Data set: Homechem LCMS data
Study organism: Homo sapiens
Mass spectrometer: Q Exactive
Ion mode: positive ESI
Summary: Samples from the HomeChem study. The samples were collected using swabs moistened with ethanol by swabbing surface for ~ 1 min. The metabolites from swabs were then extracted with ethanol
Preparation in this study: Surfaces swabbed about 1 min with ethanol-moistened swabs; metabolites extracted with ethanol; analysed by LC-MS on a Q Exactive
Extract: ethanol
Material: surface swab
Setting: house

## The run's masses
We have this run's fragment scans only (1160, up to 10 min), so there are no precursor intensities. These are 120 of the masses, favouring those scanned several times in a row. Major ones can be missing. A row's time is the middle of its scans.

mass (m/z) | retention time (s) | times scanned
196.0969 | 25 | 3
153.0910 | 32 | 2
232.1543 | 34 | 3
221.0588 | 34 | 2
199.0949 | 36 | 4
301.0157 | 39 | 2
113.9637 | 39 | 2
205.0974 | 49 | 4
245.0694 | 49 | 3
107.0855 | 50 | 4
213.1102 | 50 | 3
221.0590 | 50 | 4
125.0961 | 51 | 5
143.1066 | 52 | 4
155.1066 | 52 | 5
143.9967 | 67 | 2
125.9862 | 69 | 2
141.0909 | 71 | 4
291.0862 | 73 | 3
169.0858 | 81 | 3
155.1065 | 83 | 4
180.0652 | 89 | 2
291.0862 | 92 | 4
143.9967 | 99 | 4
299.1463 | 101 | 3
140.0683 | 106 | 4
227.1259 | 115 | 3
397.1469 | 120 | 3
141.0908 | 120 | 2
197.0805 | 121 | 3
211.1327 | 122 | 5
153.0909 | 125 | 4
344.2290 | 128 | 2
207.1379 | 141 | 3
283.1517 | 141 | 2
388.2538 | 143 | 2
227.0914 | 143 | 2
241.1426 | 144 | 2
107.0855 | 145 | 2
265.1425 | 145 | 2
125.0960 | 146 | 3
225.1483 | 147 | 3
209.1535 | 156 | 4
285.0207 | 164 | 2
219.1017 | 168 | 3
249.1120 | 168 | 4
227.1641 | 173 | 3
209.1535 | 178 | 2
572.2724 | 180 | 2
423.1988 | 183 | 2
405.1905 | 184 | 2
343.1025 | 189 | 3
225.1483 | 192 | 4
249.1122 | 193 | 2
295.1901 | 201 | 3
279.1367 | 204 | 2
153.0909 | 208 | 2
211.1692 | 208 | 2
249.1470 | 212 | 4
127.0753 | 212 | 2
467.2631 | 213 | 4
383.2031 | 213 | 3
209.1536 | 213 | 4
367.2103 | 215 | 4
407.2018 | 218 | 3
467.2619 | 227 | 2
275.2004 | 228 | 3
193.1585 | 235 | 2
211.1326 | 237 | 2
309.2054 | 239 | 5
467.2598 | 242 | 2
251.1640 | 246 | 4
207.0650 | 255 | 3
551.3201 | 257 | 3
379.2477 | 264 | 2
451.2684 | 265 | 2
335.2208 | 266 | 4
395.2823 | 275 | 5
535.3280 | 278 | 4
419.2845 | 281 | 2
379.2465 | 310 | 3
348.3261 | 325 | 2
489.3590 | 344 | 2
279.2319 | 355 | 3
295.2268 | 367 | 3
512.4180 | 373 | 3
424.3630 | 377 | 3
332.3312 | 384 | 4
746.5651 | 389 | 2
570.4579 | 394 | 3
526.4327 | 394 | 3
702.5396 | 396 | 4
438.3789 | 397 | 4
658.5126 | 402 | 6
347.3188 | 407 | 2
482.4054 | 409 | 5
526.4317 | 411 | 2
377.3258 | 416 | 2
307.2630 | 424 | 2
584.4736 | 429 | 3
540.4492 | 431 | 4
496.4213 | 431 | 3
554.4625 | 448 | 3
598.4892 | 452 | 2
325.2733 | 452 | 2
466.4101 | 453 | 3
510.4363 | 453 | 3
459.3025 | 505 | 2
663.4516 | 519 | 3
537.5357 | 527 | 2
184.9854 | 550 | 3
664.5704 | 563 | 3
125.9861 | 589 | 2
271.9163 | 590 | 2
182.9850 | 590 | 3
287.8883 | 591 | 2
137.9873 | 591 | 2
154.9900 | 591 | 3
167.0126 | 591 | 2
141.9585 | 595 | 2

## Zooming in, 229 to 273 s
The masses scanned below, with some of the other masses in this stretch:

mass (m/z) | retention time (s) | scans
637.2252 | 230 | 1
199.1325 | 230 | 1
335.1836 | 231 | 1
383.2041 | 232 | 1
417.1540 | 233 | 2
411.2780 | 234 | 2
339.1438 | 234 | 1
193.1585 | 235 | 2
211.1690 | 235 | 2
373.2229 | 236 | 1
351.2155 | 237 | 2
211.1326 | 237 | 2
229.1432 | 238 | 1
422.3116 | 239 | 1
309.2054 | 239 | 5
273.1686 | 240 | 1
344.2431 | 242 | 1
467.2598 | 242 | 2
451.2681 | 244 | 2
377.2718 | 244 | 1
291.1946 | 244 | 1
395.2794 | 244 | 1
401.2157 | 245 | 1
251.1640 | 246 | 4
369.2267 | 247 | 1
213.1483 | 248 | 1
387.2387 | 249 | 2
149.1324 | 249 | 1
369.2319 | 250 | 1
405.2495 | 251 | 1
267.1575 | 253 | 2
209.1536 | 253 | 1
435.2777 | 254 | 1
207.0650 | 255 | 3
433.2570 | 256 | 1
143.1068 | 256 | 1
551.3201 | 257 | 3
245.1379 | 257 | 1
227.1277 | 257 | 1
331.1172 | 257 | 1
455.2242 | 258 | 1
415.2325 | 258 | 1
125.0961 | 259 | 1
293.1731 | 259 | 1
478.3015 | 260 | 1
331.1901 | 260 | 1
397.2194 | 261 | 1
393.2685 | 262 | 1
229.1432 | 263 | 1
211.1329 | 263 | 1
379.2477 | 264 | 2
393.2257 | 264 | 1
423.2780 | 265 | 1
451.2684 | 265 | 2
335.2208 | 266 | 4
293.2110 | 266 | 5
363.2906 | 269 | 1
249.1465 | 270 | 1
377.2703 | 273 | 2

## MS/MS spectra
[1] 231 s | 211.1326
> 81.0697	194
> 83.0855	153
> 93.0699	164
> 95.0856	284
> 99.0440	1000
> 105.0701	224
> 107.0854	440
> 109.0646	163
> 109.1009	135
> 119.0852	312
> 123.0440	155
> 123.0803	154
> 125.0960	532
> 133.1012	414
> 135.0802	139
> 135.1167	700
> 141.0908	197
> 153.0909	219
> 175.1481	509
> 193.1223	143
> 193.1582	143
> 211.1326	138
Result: Composition C12H19O3+; not identified further. Confidence 1.00.
Assigned peaks: 211.1326 precursor; 193.1223 C12H17O2+ loss of H2O; 153.0909 C9H13O2+ loss of C3H6O; 141.0908 C8H13O2+ loss of C4H6O; 135.1167 C10H15+ loss of C2H4O3; 135.0802 C9H11O+ loss of C3H8O2; 133.1012 C10H13+ loss of C2H6O3; 125.0960 C8H13O+ loss of C4H6O2; 123.0803 C8H11O+ loss of C4H8O2; 123.0440 C7H7O2+ loss of C5H12O; 119.0852 C9H11+ loss of C3H8O3; 109.1009 C8H13+; 109.0646 C7H9O+; 107.0854 C8H11+; 105.0701 C8H9+; 99.0440 C5H7O2+; 95.0856 C7H11+; 93.0699 C7H9+; 83.0855 C6H11+; 81.0697 C6H9+

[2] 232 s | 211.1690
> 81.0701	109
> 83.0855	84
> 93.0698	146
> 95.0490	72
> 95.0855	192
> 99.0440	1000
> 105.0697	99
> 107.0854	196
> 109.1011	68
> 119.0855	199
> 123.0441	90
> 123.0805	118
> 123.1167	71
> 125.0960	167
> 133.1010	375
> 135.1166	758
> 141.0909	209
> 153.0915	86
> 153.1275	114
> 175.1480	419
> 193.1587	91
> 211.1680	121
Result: Composition C13H23O2+; not identified further. Confidence 1.00.
Assigned peaks: 211.1680 precursor; 193.1587 C13H21O+ loss of H2O; 175.1480 C13H19+ loss of 2 H2O; 153.1275 C10H17O+ loss of C3H6O; 153.0915 C9H13O2+ loss of C4H10; 141.0909 C8H13O2+ loss of C5H10; 135.1166 C10H15+ loss of C3H8O2; 133.1010 C10H13+; 125.0960 C8H13O+ loss of C5H10O; 123.1167 C9H15+ loss of C4H8O2; 123.0805 C8H11O+ loss of C5H12O; 109.1011 C8H13+; 107.0854 C8H11+; 105.0697 C8H9+; 99.0440 C5H7O2+; 95.0855 C7H11+; 95.0490 C6H7O+; 93.0698 C7H9+; 83.0855 C6H11+; 81.0701 C6H9+

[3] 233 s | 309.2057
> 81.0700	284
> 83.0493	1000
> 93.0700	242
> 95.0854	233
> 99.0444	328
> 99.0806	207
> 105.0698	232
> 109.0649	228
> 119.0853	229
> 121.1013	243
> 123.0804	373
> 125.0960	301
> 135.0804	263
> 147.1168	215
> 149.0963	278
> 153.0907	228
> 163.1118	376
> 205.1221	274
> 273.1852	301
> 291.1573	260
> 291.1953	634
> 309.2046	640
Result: C18H29O4+; most likely C18H28O4 as [M+H]+. No structure assigned. Confidence 0.80.
Assigned peaks: 309.2046 precursor; 291.1953 C18H27O3+ loss of H2O; 273.1852 C18H25O2+ loss of 2 H2O; 205.1221 C13H17O2+; 163.1118 C11H15O+; 153.0907 C9H13O2+; 149.0963 C10H13O+; 147.1168 C11H15+; 135.0804 C9H11O+; 125.0960 C8H13O+; 123.0804 C8H11O+; 121.1013 C9H13+; 119.0853 C9H11+; 109.0649 C7H9O+; 105.0698 C8H9+; 99.0806 C6H11O+; 99.0444 C5H7O2+; 95.0854 C7H11+; 93.0700 C7H9+; 83.0493 C5H7O+; 81.0700 C6H9+

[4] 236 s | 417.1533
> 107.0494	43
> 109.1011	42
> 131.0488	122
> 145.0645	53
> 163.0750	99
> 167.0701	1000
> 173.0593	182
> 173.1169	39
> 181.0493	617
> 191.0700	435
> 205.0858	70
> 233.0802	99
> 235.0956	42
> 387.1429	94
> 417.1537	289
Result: Composition C22H25O8+; not identified further. Confidence 1.00. Class: Furanoid lignans.
Assigned peaks: 417.1537 precursor; 387.1429 C21H23O7+ loss of CH2O; 235.0956 C13H15O4+; 233.0802 C13H13O4+; 205.0858 C12H13O3+; 191.0700 C11H11O3+; 181.0493 C9H9O4+; 173.0593 C11H9O2+; 167.0701 C9H11O3+; 163.0750 C10H11O2+; 145.0645 C10H9O+; 131.0488 C9H7O+; 109.1011 C8H13+; 107.0494 C7H7O+

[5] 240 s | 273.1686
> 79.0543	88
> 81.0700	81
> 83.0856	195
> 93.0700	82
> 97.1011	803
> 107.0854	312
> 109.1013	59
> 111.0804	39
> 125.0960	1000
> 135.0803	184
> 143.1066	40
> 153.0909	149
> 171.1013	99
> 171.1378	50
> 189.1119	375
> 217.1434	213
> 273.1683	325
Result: C14H25O5+; most likely C14H24O5 as [M+H]+. No structure assigned. Confidence 0.84.
Assigned peaks: 273.1683 precursor; 217.1434 C11H21O4+ loss of C3H4O; 189.1119 C9H17O4+ loss of C5H8O; 171.1378 C10H19O2+; 171.1013 C9H15O3+; 153.0909 C9H13O2+; 143.1066 C8H15O2+; 135.0803 C9H11O+; 125.0960 C8H13O+; 109.1013 C8H13+; 107.0854 C8H11+; 97.1011 C7H13+; 93.0700 C7H9+; 83.0856 C6H11+; 81.0700 C6H9+; 79.0543 C6H7+

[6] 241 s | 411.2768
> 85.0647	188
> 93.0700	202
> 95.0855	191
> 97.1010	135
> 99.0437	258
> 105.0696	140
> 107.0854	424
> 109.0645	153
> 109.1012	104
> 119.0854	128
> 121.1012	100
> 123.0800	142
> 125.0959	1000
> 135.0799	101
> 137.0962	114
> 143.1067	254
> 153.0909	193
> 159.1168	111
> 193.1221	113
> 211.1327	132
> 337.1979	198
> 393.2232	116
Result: By mass alone: 159.1168 C12H15+, 143.1067 C8H15O2+, 137.0962 C9H13O+, 125.0959 C8H13O+, 121.1012 C9H13+, 119.0854 C9H11+, 109.1012 C8H13+, 109.0645 C7H9O+, 107.0854 C8H11+, 105.0696 C8H9+, 99.0437 C5H7O2+, 97.1010 C7H13+, 95.0855 C7H11+, 93.0700 C7H9+, 85.0647 C5H9O+. Tentative formulas, best first: C20H43O6S+, score 0.30.

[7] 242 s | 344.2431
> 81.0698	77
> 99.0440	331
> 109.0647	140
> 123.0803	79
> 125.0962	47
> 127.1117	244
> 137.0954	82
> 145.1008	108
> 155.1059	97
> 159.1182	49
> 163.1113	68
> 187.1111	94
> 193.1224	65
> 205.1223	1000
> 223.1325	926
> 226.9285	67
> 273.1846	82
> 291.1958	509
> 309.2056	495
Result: C18H34NO5+; most likely C18H30O5 as [M+NH4]+. No structure assigned. Much of the strong signal is not assigned to this ion.

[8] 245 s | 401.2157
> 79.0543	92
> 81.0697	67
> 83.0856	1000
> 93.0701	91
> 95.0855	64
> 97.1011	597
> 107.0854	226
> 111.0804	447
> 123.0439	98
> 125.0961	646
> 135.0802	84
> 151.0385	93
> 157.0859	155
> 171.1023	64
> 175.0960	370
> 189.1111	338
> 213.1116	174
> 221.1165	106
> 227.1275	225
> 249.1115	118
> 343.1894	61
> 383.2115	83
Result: Best ion formula, uncertain: C20H33O8+. Confidence 0.70.
Assigned peaks: 227.1275 C12H19O4+; 221.1165 C13H17O3+; 213.1116 C11H17O4+; 189.1111 C9H17O4+; 175.0960 C8H15O4+; 171.1023 C9H15O3+; 157.0859 C8H13O3+; 151.0385 C8H7O3+; 135.0802 C9H11O+; 125.0961 C8H13O+; 123.0439 C7H7O2+; 111.0804 C7H11O+; 107.0854 C8H11+; 97.1011 C7H13+; 95.0855 C7H11+; 93.0701 C7H9+; 83.0856 C6H11+; 81.0697 C6H9+; 79.0543 C6H7+

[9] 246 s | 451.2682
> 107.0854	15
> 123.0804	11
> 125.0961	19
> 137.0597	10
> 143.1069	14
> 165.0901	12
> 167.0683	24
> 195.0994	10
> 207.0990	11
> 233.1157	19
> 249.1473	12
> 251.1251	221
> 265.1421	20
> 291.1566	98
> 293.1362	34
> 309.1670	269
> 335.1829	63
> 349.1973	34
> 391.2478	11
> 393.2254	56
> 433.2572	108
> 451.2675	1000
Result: Mass differences fit H2O to 433.2572. By mass alone: 143.1069 C8H15O2+, 125.0961 C8H13O+, 107.0854 C8H11+. Tentative formulas, best first: C23H40NaO7+, score 0.29.

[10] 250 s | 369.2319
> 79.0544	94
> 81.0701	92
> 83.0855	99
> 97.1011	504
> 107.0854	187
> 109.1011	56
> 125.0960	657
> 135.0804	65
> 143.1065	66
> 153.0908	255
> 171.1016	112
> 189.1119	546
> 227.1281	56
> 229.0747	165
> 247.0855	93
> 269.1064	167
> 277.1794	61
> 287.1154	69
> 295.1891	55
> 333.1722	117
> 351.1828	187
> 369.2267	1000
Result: By mass alone: 143.1065 C8H15O2+, 135.0804 C9H11O+, 125.0960 C8H13O+, 109.1011 C8H13+, 107.0854 C8H11+, 97.1011 C7H13+, 83.0855 C6H11+, 81.0701 C6H9+, 79.0544 C6H7+.

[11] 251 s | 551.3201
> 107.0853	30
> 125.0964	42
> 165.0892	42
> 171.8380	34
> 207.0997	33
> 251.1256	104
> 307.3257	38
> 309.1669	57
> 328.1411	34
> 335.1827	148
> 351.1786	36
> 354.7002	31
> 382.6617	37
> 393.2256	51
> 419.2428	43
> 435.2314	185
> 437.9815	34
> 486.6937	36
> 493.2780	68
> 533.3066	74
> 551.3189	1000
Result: Best ion formula, uncertain: C28H48NaO9+. A better scan would help confirm this. Confidence 0.53.
Assigned peaks: 551.3189 precursor; 533.3066 C28H46NaO8+ loss of H2O; 335.1827 C17H28NaO5+; 309.1669 C15H26NaO5+; 251.1256 C12H20NaO4+; 207.0997 C10H16NaO3+; 165.0892 C8H14NaO2+; 125.0964 C8H13O+; 107.0853 C8H11+

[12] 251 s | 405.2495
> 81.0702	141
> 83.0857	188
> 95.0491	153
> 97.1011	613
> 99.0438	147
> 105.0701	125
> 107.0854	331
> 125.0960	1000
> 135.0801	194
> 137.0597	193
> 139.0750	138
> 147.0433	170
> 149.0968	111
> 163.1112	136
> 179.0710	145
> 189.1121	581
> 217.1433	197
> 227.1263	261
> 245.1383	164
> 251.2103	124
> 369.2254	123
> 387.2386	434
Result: Best ion formula, uncertain: C20H37O8+.
Assigned peaks: 387.2386 C20H35O7+ loss of H2O; 245.1383 C12H21O5+; 217.1433 C11H21O4+; 189.1121 C9H17O4+; 179.0710 C10H11O3+; 163.1112 C11H15O+; 149.0968 C10H13O+; 147.0433 C9H7O2+; 139.0750 C8H11O2+; 137.0597 C8H9O2+; 135.0801 C9H11O+; 125.0960 C8H13O+; 107.0854 C8H11+; 105.0701 C8H9+; 99.0438 C5H7O2+; 97.1011 C7H13+; 95.0491 C6H7O+; 83.0857 C6H11+; 81.0702 C6H9+

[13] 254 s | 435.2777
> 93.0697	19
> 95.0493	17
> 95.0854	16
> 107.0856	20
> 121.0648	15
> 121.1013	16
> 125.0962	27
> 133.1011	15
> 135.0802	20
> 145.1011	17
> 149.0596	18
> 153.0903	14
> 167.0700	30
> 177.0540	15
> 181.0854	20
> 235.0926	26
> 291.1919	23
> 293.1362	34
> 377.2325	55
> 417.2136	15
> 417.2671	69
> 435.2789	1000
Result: Mass differences fit H2O to 417.2671. By mass alone: 145.1011 C11H13+, 135.0802 C9H11O+, 133.1011 C10H13+, 125.0962 C8H13O+, 121.1013 C9H13+, 121.0648 C8H9O+, 107.0856 C8H11+, 95.0854 C7H11+, 95.0493 C6H7O+, 93.0697 C7H9+.

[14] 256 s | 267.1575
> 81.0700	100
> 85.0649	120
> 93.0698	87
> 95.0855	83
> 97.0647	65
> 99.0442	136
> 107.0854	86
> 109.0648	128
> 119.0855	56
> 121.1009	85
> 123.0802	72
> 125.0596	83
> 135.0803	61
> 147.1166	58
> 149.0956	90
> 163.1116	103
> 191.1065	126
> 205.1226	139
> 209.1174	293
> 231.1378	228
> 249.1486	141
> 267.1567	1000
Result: By mass alone: 163.1116 C11H15O+, 147.1166 C11H15+, 135.0803 C9H11O+, 125.0596 C7H9O2+, 123.0802 C8H11O+, 121.1009 C9H13+, 119.0855 C9H11+, 109.0648 C7H9O+, 107.0854 C8H11+, 99.0442 C5H7O2+, 97.0647 C6H9O+, 95.0855 C7H11+, 93.0698 C7H9+, 85.0649 C5H9O+, 81.0700 C6H9+.

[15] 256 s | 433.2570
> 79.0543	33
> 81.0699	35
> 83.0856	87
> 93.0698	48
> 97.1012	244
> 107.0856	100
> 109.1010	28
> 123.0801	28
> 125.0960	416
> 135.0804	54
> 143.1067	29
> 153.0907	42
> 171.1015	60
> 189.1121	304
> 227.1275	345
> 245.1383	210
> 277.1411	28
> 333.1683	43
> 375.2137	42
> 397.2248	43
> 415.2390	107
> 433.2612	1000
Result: By mass alone: 171.1015 C9H15O3+, 143.1067 C8H15O2+, 135.0804 C9H11O+, 125.0960 C8H13O+, 123.0801 C8H11O+, 109.1010 C8H13+, 107.0856 C8H11+, 97.1012 C7H13+, 93.0698 C7H9+, 83.0856 C6H11+, 81.0699 C6H9+, 79.0543 C6H7+. Tentative formulas, best first: C25H37O6+, score 0.16.

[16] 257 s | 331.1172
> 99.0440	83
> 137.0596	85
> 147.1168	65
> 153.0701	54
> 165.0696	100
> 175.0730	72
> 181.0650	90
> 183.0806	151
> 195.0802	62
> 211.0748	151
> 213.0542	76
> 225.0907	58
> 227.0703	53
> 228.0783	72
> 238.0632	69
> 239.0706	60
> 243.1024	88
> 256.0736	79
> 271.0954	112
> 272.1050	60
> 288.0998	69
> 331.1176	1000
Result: C18H19O6+; most likely C18H18O6 as [M+H]+. No structure assigned. A better scan would help confirm this. Confidence 0.78.
Assigned peaks: 331.1176 precursor; 288.0998 C16H16O5+•; 272.1050 C16H16O4+•; 271.0954 C16H15O4+ loss of C2H4O2; 256.0736 C15H12O4+•; 243.1024 C15H15O3+ loss of C3H4O3; 239.0706 C15H11O3+ loss of C3H8O3; 238.0632 C15H10O3+•; 228.0783 C14H12O3+•; 227.0703 C14H11O3+; 225.0907 C15H13O2+; 213.0542 C13H9O3+; 211.0748 C14H11O2+; 195.0802 C14H11O+; 183.0806 C13H11O+; 181.0650 C13H9O+; 165.0696 C13H9+; 153.0701 C12H9+; 147.1168 C11H15+; 137.0596 C8H9O2+; 99.0440 C5H7O2+

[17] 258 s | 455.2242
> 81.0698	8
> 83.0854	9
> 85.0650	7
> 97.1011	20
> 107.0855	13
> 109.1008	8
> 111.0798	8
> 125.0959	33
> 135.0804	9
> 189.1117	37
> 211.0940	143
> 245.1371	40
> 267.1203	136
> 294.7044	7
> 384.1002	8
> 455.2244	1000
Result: Best ion formula, uncertain: C21H36NaO9+.
Assigned peaks: 455.2244 precursor; 267.1203 C12H20NaO5+; 211.0940 C9H16NaO4+; 189.1117 C9H17O4+; 135.0804 C9H11O+; 125.0959 C8H13O+; 111.0798 C7H11O+; 109.1008 C8H13+; 107.0855 C8H11+; 97.1011 C7H13+; 85.0650 C5H9O+; 83.0854 C6H11+; 81.0698 C6H9+

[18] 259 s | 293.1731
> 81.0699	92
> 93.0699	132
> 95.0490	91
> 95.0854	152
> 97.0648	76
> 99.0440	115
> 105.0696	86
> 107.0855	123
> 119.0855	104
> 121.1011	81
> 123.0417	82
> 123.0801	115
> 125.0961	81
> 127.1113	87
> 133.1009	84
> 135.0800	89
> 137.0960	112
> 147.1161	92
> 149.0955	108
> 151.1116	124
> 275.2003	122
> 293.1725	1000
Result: Best ion formula, uncertain: C15H26NaO4+. May be an in-source fragment. Confidence 0.81.
Assigned peaks: 293.1725 precursor; 151.1116 C10H15O+; 149.0955 C10H13O+; 147.1161 C11H15+; 137.0960 C9H13O+; 135.0800 C9H11O+; 133.1009 C10H13+; 127.1113 C8H15O+; 125.0961 C8H13O+; 123.0801 C8H11O+; 123.0417 C5H8NaO2+; 121.1011 C9H13+; 119.0855 C9H11+; 107.0855 C8H11+; 105.0696 C8H9+; 99.0440 C5H7O2+; 97.0648 C6H9O+; 95.0854 C7H11+; 95.0490 C6H7O+; 93.0699 C7H9+; 81.0699 C6H9+

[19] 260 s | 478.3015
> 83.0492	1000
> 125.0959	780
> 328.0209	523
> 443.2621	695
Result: Best ion formula, uncertain: C23H44NO9+. A better scan would help confirm this. Confidence 0.77.
Assigned peaks: 443.2621 C23H39O8+ loss of H2O + NH3; 125.0959 C8H13O+; 83.0492 C5H7O+

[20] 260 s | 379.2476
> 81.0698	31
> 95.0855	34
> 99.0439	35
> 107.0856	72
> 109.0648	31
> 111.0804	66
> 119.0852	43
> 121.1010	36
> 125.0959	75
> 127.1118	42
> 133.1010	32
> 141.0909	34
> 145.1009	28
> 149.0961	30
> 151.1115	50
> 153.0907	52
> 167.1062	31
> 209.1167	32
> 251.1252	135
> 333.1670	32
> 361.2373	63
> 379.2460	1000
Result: C22H35O5+; most likely C22H34O5 as [M+H]+. No structure assigned. Confidence 0.79.
Assigned peaks: 379.2460 precursor; 361.2373 C22H33O4+ loss of H2O; 209.1167 C12H17O3+; 167.1062 C10H15O2+; 153.0907 C9H13O2+; 151.1115 C10H15O+; 149.0961 C10H13O+; 145.1009 C11H13+; 141.0909 C8H13O2+; 133.1010 C10H13+; 127.1118 C8H15O+; 125.0959 C8H13O+; 121.1010 C9H13+; 119.0852 C9H11+; 111.0804 C7H11O+; 109.0648 C7H9O+; 107.0856 C8H11+; 99.0439 C5H7O2+; 95.0855 C7H11+; 81.0698 C6H9+

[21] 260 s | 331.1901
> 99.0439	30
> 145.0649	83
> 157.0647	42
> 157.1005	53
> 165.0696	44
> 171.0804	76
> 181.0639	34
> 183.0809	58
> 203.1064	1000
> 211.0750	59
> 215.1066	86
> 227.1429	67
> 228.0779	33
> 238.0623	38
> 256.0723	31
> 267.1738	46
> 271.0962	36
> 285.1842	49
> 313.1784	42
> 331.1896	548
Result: [M+H]+ of C20H26O4; a weak lead is 15-Hydroxy-7-oxodehydroabietic acid, CC(C)(O)c1ccc2c(c1)C(=O)CC1C(C)(C(=O)O)CCCC21C or something close to it. Confidence 0.56.
Possible structures for C20H26O4 [M+H]+ (probability): 15-Hydroxy-7-oxodehydroabietic acid, CC(C)(O)c1ccc2c(c1)C(=O)CC1C(C)(C(=O)O)CCCC21C: 0.40; none of these: 0.60
Assigned peaks: 331.1896 precursor; 313.1784 C20H25O3+ loss of H2O; 285.1842 C19H25O2+ loss of CH2O2; 267.1738 C19H23O+ loss of CH2O2 + H2O; 227.1429 C16H19O+; 215.1066 C14H15O2+; 203.1064 C13H15O2+; 183.0809 C13H11O+; 171.0804 C12H11O+; 165.0696 C13H9+; 157.1005 C12H13+; 157.0647 C11H9O+; 145.0649 C10H9O+

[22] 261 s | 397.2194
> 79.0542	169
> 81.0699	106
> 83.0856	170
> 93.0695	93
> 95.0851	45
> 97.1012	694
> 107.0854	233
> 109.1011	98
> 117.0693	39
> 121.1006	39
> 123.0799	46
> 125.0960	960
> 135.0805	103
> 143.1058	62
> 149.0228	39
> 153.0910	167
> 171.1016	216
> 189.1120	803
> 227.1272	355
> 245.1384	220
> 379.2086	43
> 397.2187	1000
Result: Best ion formula, uncertain: C19H34NaO7+. Another ion of the same compound would help confirm this. Confidence 0.71.
Assigned peaks: 397.2187 precursor; 379.2086 C19H32NaO6+ loss of H2O; 245.1384 C12H21O5+; 227.1272 C12H19O4+; 189.1120 C9H17O4+; 171.1016 C9H15O3+; 153.0910 C9H13O2+; 149.0228 C8H5O3+; 143.1058 C8H15O2+; 135.0805 C9H11O+; 125.0960 C8H13O+; 123.0799 C8H11O+; 121.1006 C9H13+; 117.0693 C9H9+; 109.1011 C8H13+; 107.0854 C8H11+; 97.1012 C7H13+; 95.0851 C7H11+; 93.0695 C7H9+; 83.0856 C6H11+; 81.0699 C6H9+; 79.0542 C6H7+

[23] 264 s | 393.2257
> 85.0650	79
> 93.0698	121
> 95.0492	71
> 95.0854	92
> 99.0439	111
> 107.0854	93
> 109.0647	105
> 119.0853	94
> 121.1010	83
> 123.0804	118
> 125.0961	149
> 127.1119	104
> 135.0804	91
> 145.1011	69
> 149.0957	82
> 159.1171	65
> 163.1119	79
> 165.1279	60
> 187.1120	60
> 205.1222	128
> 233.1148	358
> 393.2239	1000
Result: Best ion formula, uncertain: C20H34NaO6+. A better scan would help confirm this. Confidence 0.67.
Assigned peaks: 393.2239 precursor; 233.1148 C12H18NaO3+; 205.1222 C13H17O2+; 187.1120 C13H15O+; 165.1279 C11H17O+; 163.1119 C11H15O+; 159.1171 C12H15+; 149.0957 C10H13O+; 145.1011 C11H13+; 135.0804 C9H11O+; 127.1119 C8H15O+; 125.0961 C8H13O+; 123.0804 C8H11O+; 121.1010 C9H13+; 119.0853 C9H11+; 109.0647 C7H9O+; 107.0854 C8H11+; 99.0439 C5H7O2+; 95.0854 C7H11+; 95.0492 C6H7O+; 93.0698 C7H9+; 85.0650 C5H9O+

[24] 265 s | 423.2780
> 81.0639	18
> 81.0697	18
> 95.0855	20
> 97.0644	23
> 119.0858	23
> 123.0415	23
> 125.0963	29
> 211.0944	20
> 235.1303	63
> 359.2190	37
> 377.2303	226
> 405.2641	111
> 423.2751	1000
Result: Best ion formula, uncertain: C20H40NO8+. What was isolated is the M+1 isotope of that ion.

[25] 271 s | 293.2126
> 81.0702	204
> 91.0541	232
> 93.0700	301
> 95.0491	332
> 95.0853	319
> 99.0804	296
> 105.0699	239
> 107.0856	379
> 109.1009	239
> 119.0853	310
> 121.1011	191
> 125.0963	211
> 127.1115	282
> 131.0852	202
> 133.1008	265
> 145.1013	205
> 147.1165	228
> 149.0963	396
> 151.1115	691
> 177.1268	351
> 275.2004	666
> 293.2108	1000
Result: A weak lead: FA 18:4;O, C18H28O3, [M+H]+. Confidence 0.60.
Assigned peaks: 293.2108 precursor; 275.2004 C18H27O2+ loss of H2O; 177.1268 C12H17O+; 151.1115 C10H15O+; 149.0963 C10H13O+; 147.1165 C11H15+; 145.1013 C11H13+; 133.1008 C10H13+; 131.0852 C10H11+; 127.1115 C8H15O+; 125.0963 C8H13O+; 121.1011 C9H13+; 119.0853 C9H11+; 109.1009 C8H13+; 107.0856 C8H11+; 105.0699 C8H9+; 99.0804 C6H11O+; 95.0853 C7H11+; 95.0491 C6H7O+; 93.0700 C7H9+; 91.0541 C7H7+; 81.0702 C6H9+

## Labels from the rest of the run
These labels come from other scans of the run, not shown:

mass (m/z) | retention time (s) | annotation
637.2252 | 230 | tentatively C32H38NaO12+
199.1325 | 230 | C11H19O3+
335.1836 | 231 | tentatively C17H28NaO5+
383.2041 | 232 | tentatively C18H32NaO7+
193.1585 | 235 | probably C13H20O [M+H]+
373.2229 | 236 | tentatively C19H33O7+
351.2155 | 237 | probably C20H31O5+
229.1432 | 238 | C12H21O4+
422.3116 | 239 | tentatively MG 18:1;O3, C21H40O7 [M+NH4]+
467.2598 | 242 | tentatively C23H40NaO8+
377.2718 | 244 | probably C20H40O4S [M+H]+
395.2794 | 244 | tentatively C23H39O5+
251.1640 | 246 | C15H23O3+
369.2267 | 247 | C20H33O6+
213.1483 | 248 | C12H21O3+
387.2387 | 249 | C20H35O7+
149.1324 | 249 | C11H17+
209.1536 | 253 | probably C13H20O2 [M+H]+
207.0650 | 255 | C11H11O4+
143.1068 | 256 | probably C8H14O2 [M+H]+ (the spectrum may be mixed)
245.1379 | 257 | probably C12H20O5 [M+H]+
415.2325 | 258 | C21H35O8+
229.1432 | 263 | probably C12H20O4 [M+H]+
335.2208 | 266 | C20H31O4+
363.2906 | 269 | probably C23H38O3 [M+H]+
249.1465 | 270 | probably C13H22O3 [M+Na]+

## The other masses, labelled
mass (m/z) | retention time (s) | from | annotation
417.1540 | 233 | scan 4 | C22H25O8+
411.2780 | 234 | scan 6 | no label
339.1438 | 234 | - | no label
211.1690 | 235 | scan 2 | C13H23O2+
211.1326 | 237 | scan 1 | C12H19O3+
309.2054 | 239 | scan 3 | probably C18H28O4 [M+H]+
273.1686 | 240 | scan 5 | probably C14H24O5 [M+H]+
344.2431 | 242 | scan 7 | probably C18H30O5 [M+NH4]+ (the spectrum may be mixed)
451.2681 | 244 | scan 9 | no label
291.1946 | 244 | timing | probably [M+H-H2O]+ of the molecule that gives 309.2054 (C18H28O4)
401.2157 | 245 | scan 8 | tentatively C20H33O8+
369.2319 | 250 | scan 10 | no label
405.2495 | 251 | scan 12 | tentatively C20H37O8+
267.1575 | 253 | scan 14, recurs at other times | no label (perhaps background, or a peak's tail)
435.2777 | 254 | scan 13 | no label
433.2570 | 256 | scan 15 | no label
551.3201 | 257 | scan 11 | tentatively C28H48NaO9+
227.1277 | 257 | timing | probably [M+H-H2O]+ of the molecule that gives 245.1379 (C12H20O5)
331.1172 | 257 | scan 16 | probably C18H18O6 [M+H]+
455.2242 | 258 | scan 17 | tentatively C21H36NaO9+
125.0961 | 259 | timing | probably [M+H-H2O]+ of the molecule that gives 143.1068 (C8H14O2)
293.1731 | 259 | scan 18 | tentatively C15H26NaO4+
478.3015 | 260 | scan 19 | tentatively C23H44NO9+
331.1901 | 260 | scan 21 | tentatively 15-Hydroxy-7-oxodehydroabietic acid or an isomer, C20H26O4 [M+H]+
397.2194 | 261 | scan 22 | tentatively C19H34NaO7+
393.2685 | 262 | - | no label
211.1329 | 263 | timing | probably [M+H-H2O]+ of the molecule that gives 229.1432 (C12H20O4)
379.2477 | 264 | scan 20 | probably C22H34O5 [M+H]+
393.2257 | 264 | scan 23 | tentatively C20H34NaO6+
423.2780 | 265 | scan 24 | perhaps an isotope peak of C20H40NO8+
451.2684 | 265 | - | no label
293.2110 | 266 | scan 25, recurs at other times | tentatively FA 18:4;O, C18H28O3 [M+H]+ (perhaps background, or a peak's tail)
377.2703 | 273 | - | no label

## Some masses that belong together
- At 239 s, 2 masses probably come from one molecule, C18H28O4: 309.2054 [M+H]+ and 291.1946 [M+H-H2O]+.
- At 256 s, 2 masses probably come from one molecule, C8H14O2: 143.1068 [M+H]+ and 125.0961 [M+H-H2O]+.
- At 257 s, 2 masses probably come from one molecule, C12H20O5: 245.1379 [M+H]+ and 227.1277 [M+H-H2O]+.
- At 263 s, 2 masses probably come from one molecule, C12H20O4: 229.1432 [M+H]+ and 211.1329 [M+H-H2O]+.